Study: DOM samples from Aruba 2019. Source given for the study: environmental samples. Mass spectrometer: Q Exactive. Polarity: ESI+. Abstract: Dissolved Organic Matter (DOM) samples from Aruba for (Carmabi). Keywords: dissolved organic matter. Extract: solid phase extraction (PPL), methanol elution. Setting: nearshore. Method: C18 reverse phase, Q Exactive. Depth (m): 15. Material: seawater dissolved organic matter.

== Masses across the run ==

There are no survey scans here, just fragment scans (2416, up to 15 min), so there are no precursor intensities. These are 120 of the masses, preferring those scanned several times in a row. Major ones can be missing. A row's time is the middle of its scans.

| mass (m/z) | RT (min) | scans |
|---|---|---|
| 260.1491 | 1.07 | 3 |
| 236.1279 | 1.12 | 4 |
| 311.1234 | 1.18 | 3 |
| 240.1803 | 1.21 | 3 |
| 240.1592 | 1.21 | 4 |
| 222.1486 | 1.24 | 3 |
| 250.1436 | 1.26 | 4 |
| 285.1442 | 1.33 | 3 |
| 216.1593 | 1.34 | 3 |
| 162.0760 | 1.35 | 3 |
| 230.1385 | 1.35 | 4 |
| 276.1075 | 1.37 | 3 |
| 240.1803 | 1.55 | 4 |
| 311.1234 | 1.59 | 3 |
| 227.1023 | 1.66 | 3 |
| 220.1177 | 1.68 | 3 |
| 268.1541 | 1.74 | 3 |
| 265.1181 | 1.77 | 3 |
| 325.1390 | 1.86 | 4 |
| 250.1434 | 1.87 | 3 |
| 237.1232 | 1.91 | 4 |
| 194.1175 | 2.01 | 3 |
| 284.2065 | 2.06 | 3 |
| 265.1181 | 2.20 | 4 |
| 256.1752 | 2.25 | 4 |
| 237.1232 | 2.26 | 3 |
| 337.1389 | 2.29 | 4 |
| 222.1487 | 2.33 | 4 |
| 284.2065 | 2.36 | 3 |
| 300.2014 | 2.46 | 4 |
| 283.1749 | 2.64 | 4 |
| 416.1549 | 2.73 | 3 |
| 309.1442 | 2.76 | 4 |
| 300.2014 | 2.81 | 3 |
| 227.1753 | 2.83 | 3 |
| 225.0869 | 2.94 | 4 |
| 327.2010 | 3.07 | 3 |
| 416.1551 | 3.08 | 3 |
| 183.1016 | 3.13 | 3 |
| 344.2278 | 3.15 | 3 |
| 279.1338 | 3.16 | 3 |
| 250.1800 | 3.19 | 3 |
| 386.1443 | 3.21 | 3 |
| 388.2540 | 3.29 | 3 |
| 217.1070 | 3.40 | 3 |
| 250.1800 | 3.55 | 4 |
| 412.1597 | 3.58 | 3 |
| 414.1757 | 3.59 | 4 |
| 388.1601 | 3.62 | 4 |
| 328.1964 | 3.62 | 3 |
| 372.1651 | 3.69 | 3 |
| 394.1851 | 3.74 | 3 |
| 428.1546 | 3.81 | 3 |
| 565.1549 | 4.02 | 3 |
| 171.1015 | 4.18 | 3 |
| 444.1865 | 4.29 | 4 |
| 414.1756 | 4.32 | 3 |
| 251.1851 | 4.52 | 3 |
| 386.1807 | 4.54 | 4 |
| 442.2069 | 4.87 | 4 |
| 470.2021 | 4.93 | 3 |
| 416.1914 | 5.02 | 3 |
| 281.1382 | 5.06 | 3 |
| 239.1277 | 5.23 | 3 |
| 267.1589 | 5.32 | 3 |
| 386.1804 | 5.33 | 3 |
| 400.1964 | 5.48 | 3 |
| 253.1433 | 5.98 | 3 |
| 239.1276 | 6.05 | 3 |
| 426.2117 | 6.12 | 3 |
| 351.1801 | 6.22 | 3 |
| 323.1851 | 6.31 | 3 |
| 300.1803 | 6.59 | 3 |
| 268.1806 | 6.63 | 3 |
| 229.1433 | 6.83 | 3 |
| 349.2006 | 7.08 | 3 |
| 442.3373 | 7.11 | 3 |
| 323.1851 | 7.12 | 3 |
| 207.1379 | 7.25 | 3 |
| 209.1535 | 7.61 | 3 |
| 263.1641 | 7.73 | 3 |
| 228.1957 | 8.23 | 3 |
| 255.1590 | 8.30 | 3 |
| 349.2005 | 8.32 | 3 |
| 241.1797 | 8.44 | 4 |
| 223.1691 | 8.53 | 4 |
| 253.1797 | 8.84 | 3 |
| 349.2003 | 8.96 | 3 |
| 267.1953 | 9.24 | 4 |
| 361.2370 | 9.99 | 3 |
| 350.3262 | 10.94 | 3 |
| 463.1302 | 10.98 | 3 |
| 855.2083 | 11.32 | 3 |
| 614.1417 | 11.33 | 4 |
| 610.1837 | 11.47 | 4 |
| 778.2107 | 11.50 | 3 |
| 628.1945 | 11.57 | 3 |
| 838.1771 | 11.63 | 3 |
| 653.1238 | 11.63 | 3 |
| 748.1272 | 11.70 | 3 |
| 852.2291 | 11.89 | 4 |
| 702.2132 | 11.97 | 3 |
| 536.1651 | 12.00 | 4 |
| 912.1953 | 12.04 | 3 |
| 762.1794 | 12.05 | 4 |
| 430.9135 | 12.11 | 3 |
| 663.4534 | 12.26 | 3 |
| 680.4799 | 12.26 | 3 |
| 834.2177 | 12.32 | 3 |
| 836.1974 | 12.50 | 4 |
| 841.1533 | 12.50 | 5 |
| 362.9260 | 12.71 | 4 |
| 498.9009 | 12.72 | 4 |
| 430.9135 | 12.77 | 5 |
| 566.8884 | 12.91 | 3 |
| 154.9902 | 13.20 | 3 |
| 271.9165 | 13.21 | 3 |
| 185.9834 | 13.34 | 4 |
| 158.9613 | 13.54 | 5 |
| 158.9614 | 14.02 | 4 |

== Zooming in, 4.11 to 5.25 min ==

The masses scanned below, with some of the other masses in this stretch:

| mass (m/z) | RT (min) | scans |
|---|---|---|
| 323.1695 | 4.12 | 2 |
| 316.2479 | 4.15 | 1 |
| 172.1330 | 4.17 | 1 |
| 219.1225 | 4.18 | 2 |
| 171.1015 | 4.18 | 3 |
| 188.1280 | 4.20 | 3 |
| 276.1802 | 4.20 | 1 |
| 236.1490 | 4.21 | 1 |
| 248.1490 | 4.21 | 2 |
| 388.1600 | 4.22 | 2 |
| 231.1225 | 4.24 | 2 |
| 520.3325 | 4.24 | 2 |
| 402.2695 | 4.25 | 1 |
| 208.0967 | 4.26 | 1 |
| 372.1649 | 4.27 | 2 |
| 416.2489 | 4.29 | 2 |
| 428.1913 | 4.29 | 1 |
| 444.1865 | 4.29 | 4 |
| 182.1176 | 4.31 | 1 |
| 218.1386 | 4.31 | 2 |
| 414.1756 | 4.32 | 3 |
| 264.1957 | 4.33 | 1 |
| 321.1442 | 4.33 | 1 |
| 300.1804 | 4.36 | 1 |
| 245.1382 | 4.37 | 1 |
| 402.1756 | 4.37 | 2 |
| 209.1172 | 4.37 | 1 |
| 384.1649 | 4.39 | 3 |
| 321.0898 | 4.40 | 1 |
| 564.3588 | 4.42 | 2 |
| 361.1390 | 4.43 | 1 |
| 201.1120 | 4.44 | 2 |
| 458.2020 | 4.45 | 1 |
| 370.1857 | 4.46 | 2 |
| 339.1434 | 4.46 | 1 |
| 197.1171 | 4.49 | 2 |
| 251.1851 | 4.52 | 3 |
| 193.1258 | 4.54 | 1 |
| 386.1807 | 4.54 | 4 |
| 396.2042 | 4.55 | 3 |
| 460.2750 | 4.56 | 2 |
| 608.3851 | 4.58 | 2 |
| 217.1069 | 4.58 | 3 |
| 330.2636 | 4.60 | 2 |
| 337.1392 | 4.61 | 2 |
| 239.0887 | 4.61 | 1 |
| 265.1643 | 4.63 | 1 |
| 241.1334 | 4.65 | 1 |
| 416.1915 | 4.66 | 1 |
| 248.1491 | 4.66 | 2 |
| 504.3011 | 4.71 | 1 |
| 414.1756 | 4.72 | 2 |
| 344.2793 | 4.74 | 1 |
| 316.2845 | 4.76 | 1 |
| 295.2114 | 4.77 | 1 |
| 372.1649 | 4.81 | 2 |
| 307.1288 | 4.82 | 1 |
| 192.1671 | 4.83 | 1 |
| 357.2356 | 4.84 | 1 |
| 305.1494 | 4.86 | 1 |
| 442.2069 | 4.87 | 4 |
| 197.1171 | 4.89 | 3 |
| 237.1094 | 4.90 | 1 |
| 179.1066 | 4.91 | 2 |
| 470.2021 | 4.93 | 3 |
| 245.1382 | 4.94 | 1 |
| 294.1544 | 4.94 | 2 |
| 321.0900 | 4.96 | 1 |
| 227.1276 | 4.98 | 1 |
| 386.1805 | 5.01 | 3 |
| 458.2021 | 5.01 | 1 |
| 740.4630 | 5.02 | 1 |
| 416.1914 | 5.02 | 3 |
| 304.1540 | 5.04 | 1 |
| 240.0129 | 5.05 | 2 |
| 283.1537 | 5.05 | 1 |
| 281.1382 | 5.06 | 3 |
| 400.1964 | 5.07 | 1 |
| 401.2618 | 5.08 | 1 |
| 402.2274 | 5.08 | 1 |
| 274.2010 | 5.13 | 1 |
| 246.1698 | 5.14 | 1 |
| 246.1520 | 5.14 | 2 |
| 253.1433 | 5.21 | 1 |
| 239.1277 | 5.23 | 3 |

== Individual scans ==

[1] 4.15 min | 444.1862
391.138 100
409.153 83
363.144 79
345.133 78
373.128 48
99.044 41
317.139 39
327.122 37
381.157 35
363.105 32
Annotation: Likely formula C20H26O10 ([M+NH4]+, ion C20H30NO10+). (p = 0.96).
Peak formulas, by exact mass: 99.044 C5H7O2+ | 317.139 C18H21O5+ | 327.122 C19H19O5+ | 345.133 C19H21O6+ | 363.144 C19H23O7+ | 391.138 C20H23O8+ (loss of 2 H2O + NH3)

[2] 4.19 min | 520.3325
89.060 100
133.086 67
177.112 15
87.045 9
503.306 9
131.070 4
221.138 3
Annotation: [M+NH4]+, C22H46O12, OCCOCCOCCOCCOCCOCCOCCOCCOCCOCCOCCO, undecaethylene glycol [level 2]. Class: Organooxygen compounds.
Peak formulas, by exact mass: 87.045 C4H7O2+ | 89.060 C4H9O2+ (*CCOCCO) | 131.070 C6H11O3+ | 133.086 C6H13O3+ (*CCOCCOCCO) | 177.112 C8H17O4+ (*CCOCCOCCOCCO) | 221.138 C10H21O5+ (*CCOCCOCCOCCOCCO) | 503.306 C22H47O12+ (loss of NH3)

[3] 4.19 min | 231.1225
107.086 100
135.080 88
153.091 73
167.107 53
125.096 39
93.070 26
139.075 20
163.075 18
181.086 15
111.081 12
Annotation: Likely formula C11H18O5 ([M+H]+, ion C11H19O5+). (p = 0.98).
Peak formulas, by exact mass: 93.070 C7H9+ (loss of C4H10O5) | 107.086 C8H11+ (loss of C3H8O5) | 111.081 C7H11O+ (loss of C4H8O4) | 125.096 C8H13O+ (loss of C3H6O4) | 135.080 C9H11O+ | 139.075 C8H11O2+ (loss of C3H8O3) | 153.091 C9H13O2+ (loss of C2H6O3) | 163.075 C10H11O2+ | 167.107 C10H15O2+ (loss of CH2O2 + H2O) | 181.086 C10H13O3+

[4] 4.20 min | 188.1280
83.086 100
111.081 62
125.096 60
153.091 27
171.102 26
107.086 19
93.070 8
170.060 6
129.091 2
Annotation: Composition C9H18NO3+; not identified further. (p = 1.00).
Peak formulas, by exact mass: 83.086 C6H11+ (loss of C3H7NO3) | 93.070 C7H9+ | 107.086 C8H11+ | 111.081 C7H11O+ (loss of C2H7NO2) | 125.096 C8H13O+ (loss of CH5NO2) | 153.091 C9H13O2+ (loss of H2O + NH3) | 171.102 C9H15O3+ (loss of NH3)

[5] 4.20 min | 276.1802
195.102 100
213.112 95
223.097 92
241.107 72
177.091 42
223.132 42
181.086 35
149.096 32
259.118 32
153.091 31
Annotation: Tentative composition C13H26NO5+. (p = 0.51).
Peak formulas, by exact mass: 149.096 C10H13O+ | 177.091 C11H13O2+ | 181.086 C10H13O3+ | 195.102 C11H15O3+ | 213.112 C11H17O4+ | 223.132 C13H19O3+ (loss of 2 H2O + NH3)

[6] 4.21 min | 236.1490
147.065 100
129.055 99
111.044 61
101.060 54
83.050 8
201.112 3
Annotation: Composition C10H22NO5+; not identified further. (p = 1.00).
Peak formulas, by exact mass: 83.050 C5H7O+ | 101.060 C5H9O2+ (loss of C5H13NO3) | 111.044 C6H7O2+ | 129.055 C6H9O3+ | 147.065 C6H11O4+ (loss of C4H11NO)

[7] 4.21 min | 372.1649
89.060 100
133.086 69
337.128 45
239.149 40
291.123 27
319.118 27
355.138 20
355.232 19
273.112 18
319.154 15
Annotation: Likely formula C17H22O8 ([M+NH4]+, ion C17H26NO8+). (p = 0.97).
Peak formulas, by exact mass: 89.060 C4H9O2+ | 133.086 C6H13O3+ | 273.112 C16H17O4+ | 291.123 C16H19O5+ | 319.118 C17H19O6+ (loss of 2 H2O + NH3) | 337.128 C17H21O7+ (loss of H2O + NH3) | 355.138 C17H23O8+ (loss of NH3)

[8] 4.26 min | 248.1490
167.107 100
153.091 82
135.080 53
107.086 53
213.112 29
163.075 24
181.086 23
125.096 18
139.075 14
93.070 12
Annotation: Appears at about the same time as scan 3, and the two masses fit one molecule, C11H18O5, as [M+H]+ there and [M+NH4]+ here. The ion is then C11H22NO5+.
Peak formulas, by exact mass: 93.070 C7H9+ | 107.086 C8H11+ | 125.096 C8H13O+ (loss of C3H9NO4) | 135.080 C9H11O+ | 139.075 C8H11O2+ | 153.091 C9H13O2+ | 163.075 C10H11O2+ | 167.107 C10H15O2+ | 181.086 C10H13O3+ | 213.112 C11H17O4+ (loss of H2O + NH3)

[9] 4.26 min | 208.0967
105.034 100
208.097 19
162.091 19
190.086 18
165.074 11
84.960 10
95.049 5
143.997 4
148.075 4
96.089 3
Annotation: Likely formula C11H13NO3 ([M+H]+, ion C11H14NO3+). (p = 0.93).
Peak formulas, by exact mass: 95.049 C6H7O+ (loss of C5H7NO2) | 105.034 C7H5O+ (loss of C4H9NO2) | 162.091 C10H12NO+ (loss of CH2O2) | 190.086 C11H12NO2+ (loss of H2O) | 208.097 C11H14NO3+ (precursor)

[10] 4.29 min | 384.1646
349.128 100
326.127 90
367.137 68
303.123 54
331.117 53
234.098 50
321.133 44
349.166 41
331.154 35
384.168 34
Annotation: Composition C18H26NO8+; not identified further. (p = 0.97).
Peak formulas, by exact mass: 234.098 C9H16NO6+ (loss of C9H10O2) | 303.123 C17H19O5+ | 321.133 C17H21O6+ (loss of CH5NO2) | 331.117 C18H19O6+ (loss of 2 H2O + NH3) | 349.128 C18H21O7+ (loss of H2O + NH3) | 384.168 C18H26NO8+ (precursor)

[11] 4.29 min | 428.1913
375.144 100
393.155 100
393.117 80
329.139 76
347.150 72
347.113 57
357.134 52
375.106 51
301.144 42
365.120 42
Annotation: Likely formula C20H26O9 ([M+NH4]+, ion C20H30NO9+). (p = 0.96).
Peak formulas, by exact mass: 301.144 C18H21O4+ | 329.139 C19H21O5+ | 347.113 C18H19O7+ | 347.150 C19H23O6+ | 357.134 C20H21O6+ | 375.144 C20H23O7+ (loss of 2 H2O + NH3) | 393.155 C20H25O8+ (loss of H2O + NH3)

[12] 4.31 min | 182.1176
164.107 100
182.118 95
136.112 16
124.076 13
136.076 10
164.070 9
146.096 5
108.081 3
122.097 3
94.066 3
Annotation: Likely formula C10H15NO2 ([M+H]+, ion C10H16NO2+). (p = 0.84).
Peak formulas, by exact mass: 124.076 C7H10NO+ (loss of C3H6O) | 136.076 C8H10NO+ (loss of C2H6O) | 136.112 C9H14N+ (loss of CH2O2) | 146.096 C10H12N+ (loss of 2 H2O) | 164.107 C10H14NO+ (loss of H2O) | 182.118 C10H16NO2+ (precursor)

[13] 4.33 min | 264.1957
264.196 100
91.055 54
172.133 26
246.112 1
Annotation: Likely formula C16H26NO2 ([M]+, ion C16H26NO2+). (p = 0.93).
Candidates, with the chance of each: COC(=O)CCCCC[N+](C)(C)Cc1ccccc1 as [M]+ (in silico) 21% | methyl 6-[benzyl(ethyl)amino]hexanoate, CCN(CCCCCC(=O)OC)Cc1ccccc1 as [M+H]+ 9% | other 70%
Peak formulas, by exact mass: 91.055 C7H7+ (loss of C9H19NO2) | 172.133 C9H18NO2+ (loss of C7H8) | 264.196 C16H26NO2+ (precursor)

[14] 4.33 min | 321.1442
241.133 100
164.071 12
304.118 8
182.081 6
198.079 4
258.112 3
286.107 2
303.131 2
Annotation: Composition C16H21N2O5+; not identified further. (p = 0.95).
Candidates for C16H17NO5 [M+NH4]+, with the chance of each: O=C(CCc1ccco1)NC(Cc1ccc(O)cc1)C(=O)O (in silico) 12% | other 88%
Peak formulas, by exact mass: 164.071 C9H10NO2+ (loss of C7H11NO3) | 182.081 C9H12NO3+ (loss of C7H9NO2) | 241.133 C15H17N2O+ (loss of CH4O4) | 304.118 C16H18NO5+ (loss of NH3)

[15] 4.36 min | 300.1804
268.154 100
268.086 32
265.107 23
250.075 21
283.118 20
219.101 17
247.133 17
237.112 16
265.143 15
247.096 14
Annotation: Composition C15H26NO5+; not identified further. (p = 1.00).
Peak formulas, by exact mass: 219.101 C13H15O3+ | 237.112 C13H17O4+ | 247.133 C15H19O3+ (loss of 2 H2O + NH3) | 265.143 C15H21O4+ (loss of H2O + NH3) | 268.154 C14H22NO4+ (loss of CH4O)

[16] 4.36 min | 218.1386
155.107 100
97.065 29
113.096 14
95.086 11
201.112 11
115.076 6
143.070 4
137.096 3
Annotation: Composition C10H20NO4+; not identified further. (p = 1.00).
Peak formulas, by exact mass: 95.086 C7H11+ (loss of C3H9NO4) | 97.065 C6H9O+ (loss of C4H11NO3) | 113.096 C7H13O+ (loss of C3H7NO3) | 115.076 C6H11O2+ (loss of C4H9NO2) | 143.070 C7H11O3+ (loss of C3H9NO) | 155.107 C9H15O2+ (loss of CH5NO2) | 201.112 C10H17O4+ (loss of NH3)

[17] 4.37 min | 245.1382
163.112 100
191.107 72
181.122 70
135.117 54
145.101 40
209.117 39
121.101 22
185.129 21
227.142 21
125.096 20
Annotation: Precursor loses 2 H2O to 209.117, 3 H2O to 191.107, CH2O2 + H2O to 181.122. Fragments with one fitting formula: 135.117 C10H15+, 125.096 C8H13O+, 121.101 C9H13+.

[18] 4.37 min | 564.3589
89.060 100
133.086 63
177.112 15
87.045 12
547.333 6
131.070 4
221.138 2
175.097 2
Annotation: Neutral formula C24H50O13 ([M+NH4]+); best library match dodecaethylene glycol, SMILES OCCOCCOCCOCCOCCOCCOCCOCCOCCOCCOCCOCCO. Class: Organooxygen compounds.
Peak formulas, by exact mass: 87.045 C4H7O2+ | 89.060 C4H9O2+ (*CCOCCO) | 131.070 C6H11O3+ | 133.086 C6H13O3+ (*CCOCCOCCO) | 175.097 C8H15O4+ | 177.112 C8H17O4+ (*CCOCCOCCOCCO) | 221.138 C10H21O5+ (*CCOCCOCCOCCOCCO) | 547.333 C24H51O13+ (loss of NH3)

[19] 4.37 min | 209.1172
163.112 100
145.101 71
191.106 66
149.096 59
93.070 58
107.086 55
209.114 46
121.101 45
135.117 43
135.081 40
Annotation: Composition C12H17O3+; not identified further. (p = 0.99).
Peak formulas, by exact mass: 93.070 C7H9+ (loss of C5H8O3) | 107.086 C8H11+ (loss of C4H6O3) | 121.101 C9H13+ (loss of C3H4O3) | 135.081 C9H11O+ (loss of C3H6O2) | 135.117 C10H15+ (loss of C2H2O3) | 145.101 C11H13+ (loss of CH2O2 + H2O) | 149.096 C10H13O+ (loss of C2H4O2) | 163.112 C11H15O+ (loss of CH2O2) | 191.106 C12H15O2+ (loss of H2O)

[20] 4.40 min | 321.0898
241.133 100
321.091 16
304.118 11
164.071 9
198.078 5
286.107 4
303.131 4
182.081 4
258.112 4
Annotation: Formula candidates: C15H17N2O4S+ 0.69. The first would be C15H16N2O4S as [M+H]+. Under C15H17N2O4S+: fragments: 241.133 C15H17N2O+, 164.071 C9H10NO2+. Precursor loses SO3 to 241.133.

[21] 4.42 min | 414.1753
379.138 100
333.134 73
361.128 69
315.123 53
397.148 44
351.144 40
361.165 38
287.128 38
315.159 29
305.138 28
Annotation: Likely formula C19H24O9 ([M+NH4]+, ion C19H28NO9+). (p = 0.98).
Peak formulas, by exact mass: 287.128 C17H19O4+ | 305.138 C17H21O5+ (loss of C2H7NO4) | 315.123 C18H19O5+ | 333.134 C18H21O6+ | 351.144 C18H23O7+ (loss of CH5NO2) | 361.128 C19H21O7+ (loss of 2 H2O + NH3) | 379.138 C19H23O8+ (loss of H2O + NH3)

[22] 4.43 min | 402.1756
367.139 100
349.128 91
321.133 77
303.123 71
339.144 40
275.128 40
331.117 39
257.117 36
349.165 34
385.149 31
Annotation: Likely formula C18H24O9 ([M+NH4]+, ion C18H28NO9+). (p = 0.95).
Peak formulas, by exact mass: 257.117 C16H17O3+ | 275.128 C16H19O4+ | 303.123 C17H19O5+ | 321.133 C17H21O6+ | 331.117 C18H19O6+ | 339.144 C17H23O7+ (loss of CH5NO2) | 349.128 C18H21O7+ (loss of 2 H2O + NH3) | 367.139 C18H23O8+ (loss of H2O + NH3) | 385.149 C18H25O9+ (loss of NH3)

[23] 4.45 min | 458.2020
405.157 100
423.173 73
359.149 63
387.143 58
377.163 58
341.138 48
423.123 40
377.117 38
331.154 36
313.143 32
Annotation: Likely formula C21H28O10 ([M+NH4]+, ion C21H32NO10+). (p = 0.93).
Peak formulas, by exact mass: 331.154 C19H23O5+ | 341.138 C20H21O5+ | 359.149 C20H23O6+

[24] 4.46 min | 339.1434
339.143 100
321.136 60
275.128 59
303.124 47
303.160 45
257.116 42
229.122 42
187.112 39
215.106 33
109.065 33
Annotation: Likely formula C17H22O7 ([M+H]+, ion C17H23O7+). (p = 0.94).
Peak formulas, by exact mass: 109.065 C7H9O+ | 187.112 C13H15O+ (loss of C4H8O6) | 215.106 C14H15O2+ (loss of C3H8O5) | 229.122 C15H17O2+ (loss of C2H6O5) | 275.128 C16H19O4+ (loss of CH2O2 + H2O) | 339.143 C17H23O7+ (precursor)

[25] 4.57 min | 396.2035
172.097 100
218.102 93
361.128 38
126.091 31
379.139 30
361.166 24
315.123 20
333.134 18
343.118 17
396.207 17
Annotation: Fragments with one fitting formula: 172.097 C8H14NO3+, 126.091 C7H12NO+.

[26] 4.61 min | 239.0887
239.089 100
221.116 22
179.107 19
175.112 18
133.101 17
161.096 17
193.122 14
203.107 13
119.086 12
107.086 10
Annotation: Likely formula C10H16O5 ([M+Na]+, ion C10H16NaO5+). This ion alone may not settle the call. (p = 0.71).
Peak formulas, by exact mass: 107.086 C8H11+ (loss of C2H5NaO5) | 119.086 C9H11+ | 239.089 C10H16NaO5+ (precursor)

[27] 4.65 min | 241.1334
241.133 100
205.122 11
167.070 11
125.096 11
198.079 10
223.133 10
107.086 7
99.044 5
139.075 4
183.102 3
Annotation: Tentative composition C15H17N2O+.

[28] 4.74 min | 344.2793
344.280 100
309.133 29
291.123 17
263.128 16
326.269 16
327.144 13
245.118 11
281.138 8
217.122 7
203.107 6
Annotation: Tentative composition C19H38NO4+.

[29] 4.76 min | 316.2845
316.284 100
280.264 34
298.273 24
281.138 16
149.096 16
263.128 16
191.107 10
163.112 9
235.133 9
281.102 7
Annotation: Likely formula C18H37NO3 ([M+H]+, ion C18H38NO3+).

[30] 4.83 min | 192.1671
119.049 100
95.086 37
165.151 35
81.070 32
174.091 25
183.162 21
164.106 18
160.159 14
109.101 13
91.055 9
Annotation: Unknown.

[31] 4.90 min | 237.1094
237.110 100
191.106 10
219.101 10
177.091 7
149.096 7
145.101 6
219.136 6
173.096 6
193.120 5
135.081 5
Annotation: Tentative composition C11H18NaO4+. (p = 0.55).
Peak formulas, by exact mass: 135.081 C9H11O+ | 145.101 C11H13+ | 149.096 C10H13O+ | 177.091 C11H13O2+ | 193.120 C10H18NaO2+ (loss of CO2) | 237.110 C11H18NaO4+ (precursor)

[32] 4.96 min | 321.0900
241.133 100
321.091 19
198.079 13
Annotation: Formula candidates: C15H17N2O4S+ 0.72. The first would be C15H16N2O4S as [M+H]+. Precursor loses SO3 to 241.133.

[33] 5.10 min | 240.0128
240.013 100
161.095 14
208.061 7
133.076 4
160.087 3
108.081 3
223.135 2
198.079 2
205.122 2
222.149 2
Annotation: Likely formula C9H10BrN3 ([M+H]+, ion C9H11BrN3+). (p = 0.87).
Peak formulas, by exact mass: 108.081 C7H10N+ (loss of C2HBrN2) | 133.076 C8H9N2+ (loss of CH2BrN) | 160.087 C9H10N3+ (loss of HBr) | 161.095 C9H11N3+• | 240.013 C9H11BrN3+ (precursor)

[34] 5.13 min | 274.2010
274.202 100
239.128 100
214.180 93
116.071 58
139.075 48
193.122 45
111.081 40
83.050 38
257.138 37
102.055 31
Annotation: Likely formula C14H27NO4 ([M+H]+, ion C14H28NO4+). (p = 0.92). Likely class: Carboxylic acids and derivatives.
Candidates for C14H27NO4 [M+H]+, with the chance of each: CCCCCC(CC)NC(C(=O)O)C(C)OC(C)=O 21% | 3-[2-carboxyethyl(octyl)amino]propanoic acid, CCCCCCCCN(CCC(=O)O)CCC(=O)O 8% | CCCCCC(CC)NC(CCCC(=O)O)C(=O)O 6% | 3-[2-carboxyethyl(2-ethylhexyl)amino]propanoic acid, CCCCC(CC)CN(CCC(=O)O)CCC(=O)O 4% | other 61%
Peak formulas, by exact mass: 83.050 C5H7O+ (loss of C9H21NO3) | 102.055 C4H8NO2+ (loss of C10H20O2) | 111.081 C7H11O+ (loss of C7H17NO3) | 116.071 C5H10NO2+ (loss of C9H18O2) | 139.075 C8H11O2+ | 193.122 C12H17O2+ | 214.180 C12H24NO2+ (loss of C2H4O2) | 274.202 C14H28NO4+ (precursor)

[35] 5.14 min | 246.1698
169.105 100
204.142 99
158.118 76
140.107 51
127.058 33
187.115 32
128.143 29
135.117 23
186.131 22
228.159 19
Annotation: Composition C12H24NO4+; not identified further.

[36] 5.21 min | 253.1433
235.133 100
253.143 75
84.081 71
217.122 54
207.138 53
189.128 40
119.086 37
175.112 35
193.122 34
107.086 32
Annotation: Precursor loses H2O to 235.133, 2 H2O to 217.122, CH2O2 to 207.138, CH2O2 + H2O to 189.128. Fragments with one fitting formula: 119.086 C9H11+, 107.086 C8H11+, 84.081 C5H10N+. Possible markers: 84.081 (lysine or pipecolate immonium).

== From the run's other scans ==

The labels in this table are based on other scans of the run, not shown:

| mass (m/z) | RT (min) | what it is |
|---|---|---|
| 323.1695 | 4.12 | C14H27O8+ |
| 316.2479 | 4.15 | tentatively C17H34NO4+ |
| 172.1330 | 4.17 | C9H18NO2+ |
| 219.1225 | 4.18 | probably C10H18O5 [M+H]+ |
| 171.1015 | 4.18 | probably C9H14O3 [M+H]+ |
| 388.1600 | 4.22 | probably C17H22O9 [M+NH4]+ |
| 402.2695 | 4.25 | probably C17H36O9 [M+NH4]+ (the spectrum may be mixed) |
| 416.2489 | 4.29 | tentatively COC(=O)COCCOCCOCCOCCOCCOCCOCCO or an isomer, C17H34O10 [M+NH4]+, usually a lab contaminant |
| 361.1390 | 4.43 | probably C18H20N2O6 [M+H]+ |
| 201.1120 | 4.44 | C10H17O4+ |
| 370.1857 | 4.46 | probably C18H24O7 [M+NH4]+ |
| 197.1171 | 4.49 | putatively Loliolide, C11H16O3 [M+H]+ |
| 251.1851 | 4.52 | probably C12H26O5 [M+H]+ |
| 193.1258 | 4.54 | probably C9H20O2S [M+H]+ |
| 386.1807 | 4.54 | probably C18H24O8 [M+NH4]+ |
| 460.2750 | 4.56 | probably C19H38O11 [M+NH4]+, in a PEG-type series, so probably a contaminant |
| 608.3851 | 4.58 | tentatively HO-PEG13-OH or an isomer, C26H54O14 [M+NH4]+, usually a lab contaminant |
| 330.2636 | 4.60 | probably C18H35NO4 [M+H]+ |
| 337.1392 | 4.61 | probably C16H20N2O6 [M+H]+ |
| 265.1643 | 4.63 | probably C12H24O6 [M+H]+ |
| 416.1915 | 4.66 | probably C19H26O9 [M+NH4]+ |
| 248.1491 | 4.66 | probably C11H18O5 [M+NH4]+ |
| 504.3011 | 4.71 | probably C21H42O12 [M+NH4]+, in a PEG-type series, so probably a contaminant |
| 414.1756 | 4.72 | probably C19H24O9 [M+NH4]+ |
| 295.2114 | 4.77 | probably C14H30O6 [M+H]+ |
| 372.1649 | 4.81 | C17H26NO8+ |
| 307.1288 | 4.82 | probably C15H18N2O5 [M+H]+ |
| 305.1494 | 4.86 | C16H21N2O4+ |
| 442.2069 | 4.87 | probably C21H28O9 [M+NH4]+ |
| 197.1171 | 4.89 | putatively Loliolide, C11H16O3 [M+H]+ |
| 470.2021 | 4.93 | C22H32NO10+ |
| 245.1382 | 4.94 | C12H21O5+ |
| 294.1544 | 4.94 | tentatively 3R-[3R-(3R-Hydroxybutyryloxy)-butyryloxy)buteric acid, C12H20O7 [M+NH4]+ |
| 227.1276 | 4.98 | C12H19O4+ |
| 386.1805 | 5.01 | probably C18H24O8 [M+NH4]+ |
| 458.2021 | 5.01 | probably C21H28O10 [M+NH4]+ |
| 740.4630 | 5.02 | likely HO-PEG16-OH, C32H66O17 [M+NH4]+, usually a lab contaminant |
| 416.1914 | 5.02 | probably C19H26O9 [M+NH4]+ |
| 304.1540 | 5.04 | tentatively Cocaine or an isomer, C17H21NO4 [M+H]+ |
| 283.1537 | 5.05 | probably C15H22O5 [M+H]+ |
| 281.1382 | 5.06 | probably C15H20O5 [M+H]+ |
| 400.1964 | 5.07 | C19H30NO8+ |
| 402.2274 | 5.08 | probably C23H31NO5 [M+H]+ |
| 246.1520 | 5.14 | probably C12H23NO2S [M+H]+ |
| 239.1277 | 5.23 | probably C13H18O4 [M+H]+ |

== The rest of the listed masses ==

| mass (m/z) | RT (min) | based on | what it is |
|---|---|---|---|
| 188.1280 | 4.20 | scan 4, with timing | probably [M+NH4]+ of the molecule that gives 171.1015 (C9H14O3) |
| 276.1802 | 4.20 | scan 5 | tentatively C13H26NO5+ |
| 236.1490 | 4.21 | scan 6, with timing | probably [M+NH4]+ of the molecule that gives 219.1225 (C10H18O5) |
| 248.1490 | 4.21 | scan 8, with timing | probably [M+NH4]+ of the molecule that gives 231.1225 (C11H18O5) |
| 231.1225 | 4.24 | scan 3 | probably C11H18O5 [M+H]+ |
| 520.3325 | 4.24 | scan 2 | putatively undecaethylene glycol, C22H46O12 [M+NH4]+, usually a lab contaminant |
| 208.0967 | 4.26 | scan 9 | probably C11H13NO3 [M+H]+ |
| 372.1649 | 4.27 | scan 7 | probably C17H22O8 [M+NH4]+ |
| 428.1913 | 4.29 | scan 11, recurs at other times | probably C20H26O9 [M+NH4]+ (perhaps background, or a peak's tail) |
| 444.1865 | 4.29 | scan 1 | probably C20H26O10 [M+NH4]+ |
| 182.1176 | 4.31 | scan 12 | probably C10H15NO2 [M+H]+ |
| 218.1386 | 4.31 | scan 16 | C10H20NO4+ |
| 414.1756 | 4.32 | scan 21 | probably C19H24O9 [M+NH4]+ |
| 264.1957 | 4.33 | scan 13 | probably C16H26NO2 [M]+ |
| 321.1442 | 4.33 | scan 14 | C16H21N2O5+ |
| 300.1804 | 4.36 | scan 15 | C15H26NO5+ |
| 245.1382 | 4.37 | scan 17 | unlabelled |
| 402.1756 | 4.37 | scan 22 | probably C18H24O9 [M+NH4]+ |
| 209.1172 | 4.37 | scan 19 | C12H17O3+ |
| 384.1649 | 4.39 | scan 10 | C18H26NO8+ |
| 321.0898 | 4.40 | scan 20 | unlabelled |
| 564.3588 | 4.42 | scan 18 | putatively dodecaethylene glycol, C24H50O13 [M+NH4]+, usually a lab contaminant |
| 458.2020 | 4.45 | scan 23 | probably C21H28O10 [M+NH4]+ |
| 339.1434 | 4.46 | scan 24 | probably C17H22O7 [M+H]+ |
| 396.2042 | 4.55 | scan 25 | unlabelled |
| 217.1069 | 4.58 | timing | probably [M+H]+ of the molecule that gives 239.0887 (C10H16O5) |
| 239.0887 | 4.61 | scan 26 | probably C10H16O5 [M+Na]+ |
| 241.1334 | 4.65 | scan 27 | tentatively C15H17N2O+ |
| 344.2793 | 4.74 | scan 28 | tentatively C19H38NO4+ |
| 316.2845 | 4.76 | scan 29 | probably C18H37NO3 [M+H]+ |
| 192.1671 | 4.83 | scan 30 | unlabelled |
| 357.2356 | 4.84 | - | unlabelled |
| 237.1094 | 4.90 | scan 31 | tentatively C11H18NaO4+ |
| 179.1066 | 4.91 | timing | probably [M+H-H2O]+ of the molecule that gives 197.1171 (putatively Loliolide) |
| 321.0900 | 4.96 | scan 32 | unlabelled |
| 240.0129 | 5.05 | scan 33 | probably C9H10BrN3 [M+H]+ |
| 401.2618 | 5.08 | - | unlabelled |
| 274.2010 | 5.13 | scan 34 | probably C14H27NO4 [M+H]+ |
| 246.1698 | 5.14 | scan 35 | probably C12H24NO4+ |
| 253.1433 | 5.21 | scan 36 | unlabelled |

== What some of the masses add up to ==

- At 4.18 min, 2 masses probably come from one molecule, C10H18O5: 219.1225 [M+H]+ and 236.1490 [M+NH4]+.
- At 4.18 min, 2 masses probably come from one molecule, C9H14O3: 171.1015 [M+H]+ and 188.1280 [M+NH4]+.
- At 4.24 min, 2 masses probably come from one molecule, C11H18O5: 231.1225 [M+H]+ and 248.1490 [M+NH4]+.
- At 4.61 min, 2 masses probably come from one molecule, C10H16O5: 239.0887 [M+Na]+ and 217.1069 [M+H]+.
- At 4.89 min, 2 masses probably come from one molecule, putatively Loliolide (C11H16O3): 197.1171 [M+H]+ and 179.1066 [M+H-H2O]+.